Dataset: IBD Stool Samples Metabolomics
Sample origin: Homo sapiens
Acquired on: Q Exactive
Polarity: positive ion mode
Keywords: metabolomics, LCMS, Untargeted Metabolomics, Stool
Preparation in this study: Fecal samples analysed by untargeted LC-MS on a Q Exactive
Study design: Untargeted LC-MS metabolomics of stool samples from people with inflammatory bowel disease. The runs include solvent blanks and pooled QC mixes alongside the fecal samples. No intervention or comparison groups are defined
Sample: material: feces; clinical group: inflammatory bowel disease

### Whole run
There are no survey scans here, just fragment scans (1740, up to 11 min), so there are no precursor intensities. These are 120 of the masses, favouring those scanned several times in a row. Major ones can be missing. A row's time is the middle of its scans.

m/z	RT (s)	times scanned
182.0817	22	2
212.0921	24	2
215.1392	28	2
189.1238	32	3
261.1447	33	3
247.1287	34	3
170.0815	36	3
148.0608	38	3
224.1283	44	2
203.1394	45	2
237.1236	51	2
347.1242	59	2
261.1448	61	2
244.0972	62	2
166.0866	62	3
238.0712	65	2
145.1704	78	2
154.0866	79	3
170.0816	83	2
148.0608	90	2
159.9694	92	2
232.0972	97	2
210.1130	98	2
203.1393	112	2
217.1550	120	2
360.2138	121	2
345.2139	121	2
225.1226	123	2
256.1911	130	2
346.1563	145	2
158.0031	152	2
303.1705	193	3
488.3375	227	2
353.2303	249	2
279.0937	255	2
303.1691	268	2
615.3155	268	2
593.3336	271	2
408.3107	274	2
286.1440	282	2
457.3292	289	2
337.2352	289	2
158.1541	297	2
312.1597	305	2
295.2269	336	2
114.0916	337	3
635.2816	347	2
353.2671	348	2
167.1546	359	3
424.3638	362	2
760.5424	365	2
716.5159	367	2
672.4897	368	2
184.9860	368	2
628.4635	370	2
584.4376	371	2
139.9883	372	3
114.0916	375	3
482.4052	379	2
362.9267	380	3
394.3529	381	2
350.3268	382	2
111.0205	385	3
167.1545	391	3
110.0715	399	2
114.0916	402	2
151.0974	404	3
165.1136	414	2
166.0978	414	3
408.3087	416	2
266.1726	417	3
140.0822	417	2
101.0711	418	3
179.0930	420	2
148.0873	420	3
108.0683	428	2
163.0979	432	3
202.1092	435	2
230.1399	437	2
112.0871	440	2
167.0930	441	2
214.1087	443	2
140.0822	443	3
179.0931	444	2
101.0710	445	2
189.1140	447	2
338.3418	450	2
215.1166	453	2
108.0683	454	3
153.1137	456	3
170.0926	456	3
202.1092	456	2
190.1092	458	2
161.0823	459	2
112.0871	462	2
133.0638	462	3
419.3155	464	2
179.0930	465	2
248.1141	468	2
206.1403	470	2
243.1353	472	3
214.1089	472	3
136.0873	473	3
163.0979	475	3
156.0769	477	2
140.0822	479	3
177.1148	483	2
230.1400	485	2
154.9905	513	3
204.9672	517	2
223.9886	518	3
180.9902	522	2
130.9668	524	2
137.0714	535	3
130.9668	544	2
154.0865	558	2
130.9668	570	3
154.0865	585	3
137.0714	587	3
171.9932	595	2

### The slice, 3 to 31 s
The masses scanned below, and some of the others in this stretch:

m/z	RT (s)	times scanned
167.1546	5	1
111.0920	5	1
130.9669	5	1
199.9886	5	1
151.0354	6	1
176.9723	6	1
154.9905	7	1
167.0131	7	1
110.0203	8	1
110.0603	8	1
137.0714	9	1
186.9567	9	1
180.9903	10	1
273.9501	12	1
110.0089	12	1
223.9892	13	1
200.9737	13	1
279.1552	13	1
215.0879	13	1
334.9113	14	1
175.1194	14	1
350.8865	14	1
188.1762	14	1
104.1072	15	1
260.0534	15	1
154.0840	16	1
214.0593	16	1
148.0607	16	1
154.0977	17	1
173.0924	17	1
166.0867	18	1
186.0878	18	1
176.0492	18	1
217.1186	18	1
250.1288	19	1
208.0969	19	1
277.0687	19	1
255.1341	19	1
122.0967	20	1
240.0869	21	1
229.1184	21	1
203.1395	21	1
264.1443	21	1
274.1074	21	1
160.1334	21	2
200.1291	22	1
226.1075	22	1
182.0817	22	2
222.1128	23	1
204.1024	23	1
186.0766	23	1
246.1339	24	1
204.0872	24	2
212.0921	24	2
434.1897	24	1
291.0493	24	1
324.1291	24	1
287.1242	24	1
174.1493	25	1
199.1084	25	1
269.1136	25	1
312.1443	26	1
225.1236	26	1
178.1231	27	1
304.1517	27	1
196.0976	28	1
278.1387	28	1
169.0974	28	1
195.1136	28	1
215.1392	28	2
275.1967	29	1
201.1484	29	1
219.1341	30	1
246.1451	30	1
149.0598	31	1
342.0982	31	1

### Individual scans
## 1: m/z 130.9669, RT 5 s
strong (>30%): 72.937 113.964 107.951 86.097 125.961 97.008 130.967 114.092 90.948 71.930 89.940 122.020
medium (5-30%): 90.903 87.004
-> Reads as iron adduct ion (FeC2H5NO2+). Confidence 0.97.

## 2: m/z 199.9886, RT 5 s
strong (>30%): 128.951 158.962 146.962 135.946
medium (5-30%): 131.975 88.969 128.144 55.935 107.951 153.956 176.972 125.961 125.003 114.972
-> Likely inorganic or metal-containing ion. Confidence 0.80.

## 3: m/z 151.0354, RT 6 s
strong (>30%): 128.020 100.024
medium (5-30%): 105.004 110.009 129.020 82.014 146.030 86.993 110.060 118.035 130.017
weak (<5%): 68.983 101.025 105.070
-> Reads as magnesium adduct ion (MgC5H7N2O2+). Confidence 0.79.

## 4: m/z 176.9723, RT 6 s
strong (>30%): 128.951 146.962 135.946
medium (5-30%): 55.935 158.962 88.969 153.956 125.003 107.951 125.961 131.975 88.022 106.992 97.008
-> Likely inorganic or metal-containing ion. Confidence 0.80.

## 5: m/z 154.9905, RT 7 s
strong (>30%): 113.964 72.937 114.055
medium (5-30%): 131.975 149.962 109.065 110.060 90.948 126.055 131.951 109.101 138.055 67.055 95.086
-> Reads as iron adduct ion (FeC4H7N2O+). Confidence 0.97.

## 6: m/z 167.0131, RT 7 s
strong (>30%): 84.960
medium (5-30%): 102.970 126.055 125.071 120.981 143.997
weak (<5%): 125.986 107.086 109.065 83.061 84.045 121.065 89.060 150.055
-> Reads as calcium adduct ion (CaC5H7N2O2+). Confidence 0.65.

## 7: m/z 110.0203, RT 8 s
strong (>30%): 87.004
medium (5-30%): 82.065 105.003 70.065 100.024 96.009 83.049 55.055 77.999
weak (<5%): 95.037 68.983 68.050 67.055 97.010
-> Likely inorganic or metal-containing ion. Confidence 0.91.

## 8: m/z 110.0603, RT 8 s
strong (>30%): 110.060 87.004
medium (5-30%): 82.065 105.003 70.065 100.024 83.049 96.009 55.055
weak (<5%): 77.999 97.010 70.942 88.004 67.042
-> Ion formula probably C6H8NO+. This scan alone may not settle the call.

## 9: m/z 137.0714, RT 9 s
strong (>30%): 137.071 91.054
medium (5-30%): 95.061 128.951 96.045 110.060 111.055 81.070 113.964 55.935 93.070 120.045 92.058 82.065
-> The ion is C7H9N2O+.

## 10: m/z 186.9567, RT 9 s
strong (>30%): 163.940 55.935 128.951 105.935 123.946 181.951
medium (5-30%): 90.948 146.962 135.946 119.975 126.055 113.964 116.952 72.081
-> Likely inorganic or metal-containing ion. Confidence 0.80.

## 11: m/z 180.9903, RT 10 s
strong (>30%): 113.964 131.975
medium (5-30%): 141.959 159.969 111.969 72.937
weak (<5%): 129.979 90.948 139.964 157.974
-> Likely inorganic or metal-containing ion. Confidence 0.80.

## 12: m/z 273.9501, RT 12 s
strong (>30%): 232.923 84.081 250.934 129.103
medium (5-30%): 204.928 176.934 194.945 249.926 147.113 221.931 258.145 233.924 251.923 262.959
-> Likely inorganic or metal-containing ion. Confidence 0.80.

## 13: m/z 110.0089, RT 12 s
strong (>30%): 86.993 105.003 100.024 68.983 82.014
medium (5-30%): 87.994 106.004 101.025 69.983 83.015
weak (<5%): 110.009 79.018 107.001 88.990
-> Reads as magnesium adduct ion (MgC3H4NO2+). Confidence 0.96.

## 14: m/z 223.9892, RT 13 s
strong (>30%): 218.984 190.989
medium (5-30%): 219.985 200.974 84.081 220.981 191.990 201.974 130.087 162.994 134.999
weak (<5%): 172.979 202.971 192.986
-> Likely metal adduct ion. Confidence 0.58.

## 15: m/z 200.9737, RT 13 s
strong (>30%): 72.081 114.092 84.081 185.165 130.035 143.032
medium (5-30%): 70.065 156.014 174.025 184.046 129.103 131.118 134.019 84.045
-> Unknown.

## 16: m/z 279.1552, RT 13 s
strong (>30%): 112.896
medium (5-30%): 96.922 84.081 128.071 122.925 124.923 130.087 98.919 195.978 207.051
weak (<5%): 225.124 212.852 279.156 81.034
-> The ion is C11H23N2O6+. This scan alone may not settle the call. Much of the strong signal is not assigned to this ion.

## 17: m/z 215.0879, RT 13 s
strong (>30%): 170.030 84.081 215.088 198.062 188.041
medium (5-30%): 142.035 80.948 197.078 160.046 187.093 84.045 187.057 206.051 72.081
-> Neutral losses: NH3 to 198.062, H2O to 197.078, CO to 187.093, C2H7N to 170.030.

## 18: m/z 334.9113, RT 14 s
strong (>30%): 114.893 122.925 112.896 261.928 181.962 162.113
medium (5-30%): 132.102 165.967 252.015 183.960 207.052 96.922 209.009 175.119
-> Likely inorganic or metal-containing ion. Confidence 0.80.

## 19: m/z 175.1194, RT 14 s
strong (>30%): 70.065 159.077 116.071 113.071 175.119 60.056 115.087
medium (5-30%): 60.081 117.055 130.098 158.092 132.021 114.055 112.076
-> Likely Arginine, NC(N)=NCCCC(N)C(=O)O (C6H14N4O2, [M+H]+). Confidence 0.89. Class: Carboxylic acids and derivatives.
Peak assignments: 175.119 precursor; 158.092 C6H12N3O2+; 130.098 C5H12N3O+; 116.071 C5H10NO2+ (piece *CCCC(N)C(=O)O); 115.087 C5H11N2O+; 114.055 C5H8NO2+; 113.071 C5H9N2O+; 70.065 C4H8N+; 60.081 C3H10N+
Ranked candidates for C6H14N4O2 [M+H]+: Arginine, NC(N)=NCCCC(N)C(=O)O 0.89; none of these 0.11

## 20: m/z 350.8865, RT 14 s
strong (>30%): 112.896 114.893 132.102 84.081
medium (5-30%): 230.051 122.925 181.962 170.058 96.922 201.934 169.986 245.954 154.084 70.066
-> Likely inorganic or metal-containing ion. This scan alone may not settle the call. Confidence 0.76.

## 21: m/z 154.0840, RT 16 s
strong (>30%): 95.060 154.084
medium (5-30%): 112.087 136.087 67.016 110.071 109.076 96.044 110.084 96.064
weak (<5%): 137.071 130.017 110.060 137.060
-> The ion is C6H13NNaO2+. Another ion of the same compound would help confirm this.

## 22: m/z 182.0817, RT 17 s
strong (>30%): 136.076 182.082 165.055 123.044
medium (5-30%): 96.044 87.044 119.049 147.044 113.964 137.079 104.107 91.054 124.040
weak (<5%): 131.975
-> [M+H]+ of C9H11NO3. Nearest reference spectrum Tyrosine, NC(Cc1ccc(O)cc1)C(=O)O; the fit is partial, so an isomer is as likely. (Organic acids and derivatives > Carboxylic acids and derivatives).
Peak assignments: 182.082 precursor; 165.055 C9H9O3+; 147.044 C9H7O2+; 136.076 C8H10NO+; 123.044 C7H7O2+; 119.049 C8H7O+; 91.054 C7H7+

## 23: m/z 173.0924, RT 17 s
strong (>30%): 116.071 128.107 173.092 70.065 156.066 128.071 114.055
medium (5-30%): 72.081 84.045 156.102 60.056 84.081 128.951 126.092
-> C7H13N2O3+; most likely C7H12N2O3 as [M+H]+. No structure assigned. Confidence 0.91. Class: Carboxylic acids and derivatives.
Peak assignments: 173.092 precursor; 156.066 C7H10NO3+; 128.071 C6H10NO2+; 116.071 C5H10NO2+; 114.055 C5H8NO2+; 84.081 C5H10N+; 84.045 C4H6NO+; 72.081 C4H10N+; 70.065 C4H8N+
Ranked candidates for C7H12N2O3 [M+H]+: Glycyl-L-proline, NCC(=O)N1CCCC1C(=O)O 0.48; none of these 0.52

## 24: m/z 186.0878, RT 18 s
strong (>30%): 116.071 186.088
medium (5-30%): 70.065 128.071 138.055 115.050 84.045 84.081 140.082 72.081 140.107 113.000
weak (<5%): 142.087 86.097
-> Ion formula probably C7H12N3O3+. Confidence 0.81.
Peak assignments: 186.088 precursor; 140.082 C6H10N3O+; 128.071 C6H10NO2+; 116.071 C5H10NO2+; 115.050 C4H7N2O2+; 86.097 C5H12N+; 84.081 C5H10N+; 84.045 C4H6NO+; 72.081 C4H10N+; 70.065 C4H8N+
Ranked candidates for C7H11N3O3 [M+H]+: N=C(N)C(=O)N1CCCC1C(=O)O (in silico) 0.11; none of these 0.89

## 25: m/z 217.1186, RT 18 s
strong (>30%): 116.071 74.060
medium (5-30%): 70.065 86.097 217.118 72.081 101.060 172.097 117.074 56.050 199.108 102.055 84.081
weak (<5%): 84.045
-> C9H17N2O4+; most likely C9H16N2O4 as [M+H]+. No structure assigned. Confidence 0.98. Class: Carboxylic acids and derivatives.
Peak assignments: 217.118 precursor; 199.108 C9H15N2O3+; 172.097 C8H14NO3+; 116.071 C5H10NO2+; 102.055 C4H8NO2+; 101.060 C5H9O2+; 86.097 C5H12N+; 84.081 C5H10N+; 84.045 C4H6NO+; 74.060 C3H8NO+; 72.081 C4H10N+; 70.065 C4H8N+; 56.050 C3H6N+
Ranked candidates for C9H16N2O4 [M+H]+: H-thr-pro-oh, CC(O)C(N)C(=O)N1CCCC1C(=O)O 0.46; none of these 0.54

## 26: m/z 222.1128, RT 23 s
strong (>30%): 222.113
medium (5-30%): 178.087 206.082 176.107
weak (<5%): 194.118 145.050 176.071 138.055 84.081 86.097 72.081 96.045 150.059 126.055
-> C12H16NO3+; most likely C12H15NO3 as [M+H]+. No structure assigned. Confidence 0.73.
Peak assignments: 222.113 precursor; 206.082 C11H12NO3+; 194.118 C11H16NO2+; 178.087 C10H12NO2+; 176.107 C11H14NO+; 176.071 C10H10NO2+; 138.055 C7H8NO2+; 126.055 C6H8NO2+; 96.045 C5H6NO+; 86.097 C5H12N+; 84.081 C5H10N+; 72.081 C4H10N+

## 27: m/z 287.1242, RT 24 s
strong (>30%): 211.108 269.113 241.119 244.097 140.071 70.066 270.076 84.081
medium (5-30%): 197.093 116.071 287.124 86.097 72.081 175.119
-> C12H19N2O6+; most likely C12H18N2O6 as [M+H]+. No structure assigned. Confidence 0.81. Class: Carboxylic acids and derivatives.
Peak assignments: 287.124 precursor; 269.113 C12H17N2O5+; 241.119 C11H17N2O4+; 211.108 C10H15N2O3+; 197.093 C9H13N2O3+; 140.071 C7H10NO2+; 116.071 C5H10NO2+; 86.097 C5H12N+; 84.081 C5H10N+; 72.081 C4H10N+; 70.066 C4H8N+

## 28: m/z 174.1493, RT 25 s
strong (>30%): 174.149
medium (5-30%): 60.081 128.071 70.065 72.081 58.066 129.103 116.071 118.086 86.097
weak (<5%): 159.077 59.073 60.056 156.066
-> The ion is C9H20NO2+. Confidence 0.95.
Peak assignments: 174.149 precursor; 118.086 C5H12NO2+; 116.071 C5H10NO2+; 86.097 C5H12N+; 72.081 C4H10N+; 70.065 C4H8N+; 60.081 C3H10N+; 58.066 C3H8N+

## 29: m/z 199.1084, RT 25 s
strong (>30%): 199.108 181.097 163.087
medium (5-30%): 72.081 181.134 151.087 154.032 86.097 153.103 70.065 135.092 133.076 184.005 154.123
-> Comes out with scan 22, and the two masses fit one molecule, C9H11NO3, as [M+H]+ there and [M+NH4]+ here. That would make the ion C9H15N2O3+.
Peak assignments: 199.108 precursor; 181.097 C9H13N2O2+; 163.087 C9H11N2O+; 153.103 C8H13N2O+; 151.087 C8H11N2O+; 135.092 C8H11N2+; 133.076 C8H9N2+; 86.097 C5H12N+; 72.081 C4H10N+; 70.065 C4H8N+
Ranked candidates for C9H14N2O3 [M+H]+: 2-Methyl-3-(2',3',4'-trihydroxybutyl)pyrazine, Cc1nccnc1CC(O)C(O)CO 0.08; 4-(6-methylpyrazin-2-yl)butane-1,2,3-triol, Cc1cncc(CC(O)C(O)CO)n1 0.04; none of these 0.88

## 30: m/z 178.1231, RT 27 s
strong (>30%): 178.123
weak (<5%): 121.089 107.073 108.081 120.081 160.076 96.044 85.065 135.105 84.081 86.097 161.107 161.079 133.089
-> The ion is C11H16NO+. Confidence 0.98.
Peak assignments: 178.123 precursor; 135.105 C9H13N+•; 133.089 C9H11N+•; 121.089 C8H11N+•; 120.081 C8H10N+; 108.081 C7H10N+; 107.073 C7H9N+•; 96.044 C5H6NO+; 86.097 C5H12N+; 85.065 C5H9O+; 84.081 C5H10N+

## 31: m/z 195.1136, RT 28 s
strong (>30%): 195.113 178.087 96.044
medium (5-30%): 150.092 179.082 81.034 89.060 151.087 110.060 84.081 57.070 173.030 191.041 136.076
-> The ion is C10H15N2O2+. Confidence 0.91.
Peak assignments: 195.113 precursor; 179.082 C9H11N2O2+; 178.087 C10H12NO2+; 151.087 C8H11N2O+; 150.092 C9H12NO+; 136.076 C8H10NO+; 110.060 C6H8NO+; 96.044 C5H6NO+; 84.081 C5H10N+; 81.034 C5H5O+; 57.070 C4H9+

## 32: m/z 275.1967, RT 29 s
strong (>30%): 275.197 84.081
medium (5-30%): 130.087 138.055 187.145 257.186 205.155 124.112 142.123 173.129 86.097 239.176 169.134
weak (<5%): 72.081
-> C13H27N2O4+; most likely C13H26N2O4 as [M+H]+. No structure assigned. Confidence 0.97. Class: Carboxylic acids and derivatives.
Peak assignments: 275.197 precursor; 257.186 C13H25N2O3+; 239.176 C13H23N2O2+; 205.155 C9H21N2O3+; 187.145 C9H19N2O2+; 173.129 C8H17N2O2+; 169.134 C9H17N2O+; 142.123 C8H16NO+; 138.055 C7H8NO2+; 130.087 C6H12NO2+; 124.112 C8H14N+; 86.097 C5H12N+; 84.081 C5H10N+; 72.081 C4H10N+
Ranked candidates for C13H26N2O4 [M+H]+: CCCC(=O)NC(CCCCNCC(C)O)C(=O)O (in silico) 0.13; none of these 0.87

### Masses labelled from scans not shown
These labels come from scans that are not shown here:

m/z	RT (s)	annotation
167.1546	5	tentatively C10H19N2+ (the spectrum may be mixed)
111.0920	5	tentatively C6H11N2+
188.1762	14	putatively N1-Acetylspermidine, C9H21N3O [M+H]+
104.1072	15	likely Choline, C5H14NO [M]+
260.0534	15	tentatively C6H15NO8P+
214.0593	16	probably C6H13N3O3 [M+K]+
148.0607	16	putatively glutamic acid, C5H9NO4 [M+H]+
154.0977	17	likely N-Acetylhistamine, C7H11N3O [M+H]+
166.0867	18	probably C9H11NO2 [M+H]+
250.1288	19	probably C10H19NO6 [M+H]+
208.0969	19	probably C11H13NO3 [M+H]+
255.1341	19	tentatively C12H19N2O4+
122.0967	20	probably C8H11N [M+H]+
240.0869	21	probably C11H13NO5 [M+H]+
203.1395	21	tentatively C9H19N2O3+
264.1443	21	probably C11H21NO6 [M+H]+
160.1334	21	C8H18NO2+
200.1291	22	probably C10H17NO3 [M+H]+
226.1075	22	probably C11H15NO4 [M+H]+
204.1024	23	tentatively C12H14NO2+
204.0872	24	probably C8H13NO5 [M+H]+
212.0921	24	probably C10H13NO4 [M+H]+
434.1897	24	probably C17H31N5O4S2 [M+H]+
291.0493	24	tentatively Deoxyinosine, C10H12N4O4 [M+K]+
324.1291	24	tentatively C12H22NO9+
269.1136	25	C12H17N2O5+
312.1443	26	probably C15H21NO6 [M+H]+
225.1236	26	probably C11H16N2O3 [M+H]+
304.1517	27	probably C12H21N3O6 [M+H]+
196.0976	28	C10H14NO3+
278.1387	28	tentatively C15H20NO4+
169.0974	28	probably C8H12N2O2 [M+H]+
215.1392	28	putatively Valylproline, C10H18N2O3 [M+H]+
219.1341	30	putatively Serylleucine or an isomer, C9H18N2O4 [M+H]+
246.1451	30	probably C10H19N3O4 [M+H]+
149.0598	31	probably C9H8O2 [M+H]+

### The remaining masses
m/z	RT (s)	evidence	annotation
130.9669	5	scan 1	probably an iron adduct ion
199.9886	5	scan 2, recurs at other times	probably an inorganic or metal-containing ion (perhaps background, or a peak's tail)
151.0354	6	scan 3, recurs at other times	probably a magnesium adduct ion (perhaps background, or a peak's tail)
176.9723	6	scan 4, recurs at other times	probably an inorganic or metal-containing ion (perhaps background, or a peak's tail)
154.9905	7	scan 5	probably an iron adduct ion
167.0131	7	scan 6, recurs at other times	probably a calcium adduct ion (perhaps background, or a peak's tail)
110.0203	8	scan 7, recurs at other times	probably an inorganic or metal-containing ion (perhaps background, or a peak's tail)
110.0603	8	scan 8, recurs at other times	tentatively C6H8NO+ (perhaps background, or a peak's tail)
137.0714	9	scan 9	probably C7H9N2O+
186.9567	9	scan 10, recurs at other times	probably an inorganic or metal-containing ion (perhaps background, or a peak's tail)
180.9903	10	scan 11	probably an inorganic or metal-containing ion
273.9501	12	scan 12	probably an inorganic or metal-containing ion
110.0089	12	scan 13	probably a magnesium adduct ion
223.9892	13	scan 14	probably a metal adduct ion
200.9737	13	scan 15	unlabelled
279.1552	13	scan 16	probably C11H23N2O6+ (the spectrum may be mixed)
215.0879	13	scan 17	unlabelled
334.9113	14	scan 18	probably an inorganic or metal-containing ion
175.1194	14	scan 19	likely Arginine, C6H14N4O2 [M+H]+
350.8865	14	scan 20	probably an inorganic or metal-containing ion
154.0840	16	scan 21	probably C6H13NNaO2+
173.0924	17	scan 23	probably C7H12N2O3 [M+H]+
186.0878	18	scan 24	tentatively C7H12N3O3+
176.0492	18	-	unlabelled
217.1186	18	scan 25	probably C9H16N2O4 [M+H]+
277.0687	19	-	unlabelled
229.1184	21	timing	probably [M+NH4]+ of the molecule that gives 212.0921 (C10H13NO4)
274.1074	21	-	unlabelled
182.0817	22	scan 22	tentatively Tyrosine or an isomer, C9H11NO3 [M+H]+
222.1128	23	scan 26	probably C12H15NO3 [M+H]+
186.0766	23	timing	probably [M+H-H2O]+ of the molecule that gives 204.0872 (C8H13NO5)
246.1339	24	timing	probably [M+H-H2O]+ of the molecule that gives 264.1443 (C11H21NO6)
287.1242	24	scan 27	probably C12H18N2O6 [M+H]+
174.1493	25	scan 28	C9H20NO2+
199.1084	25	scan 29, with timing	probably [M+NH4]+ of the molecule that gives 182.0817 (tentatively Tyrosine or an isomer)
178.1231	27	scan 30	C11H16NO+
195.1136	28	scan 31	C10H15N2O2+
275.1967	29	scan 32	probably C13H26N2O4 [M+H]+
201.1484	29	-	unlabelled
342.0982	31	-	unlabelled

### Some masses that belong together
- At 21 s, 2 masses probably come from one molecule, C11H21NO6: 264.1443 [M+H]+ and 246.1339 [M+H-H2O]+.
- At 22 s, 2 masses probably come from one molecule, tentatively Tyrosine or an isomer (C9H11NO3): 182.0817 [M+H]+ and 199.1084 [M+NH4]+.
- At 24 s, 2 masses probably come from one molecule, C8H13NO5: 204.0872 [M+H]+ and 186.0766 [M+H-H2O]+.
- At 24 s, 2 masses probably come from one molecule, C10H13NO4: 212.0921 [M+H]+ and 229.1184 [M+NH4]+.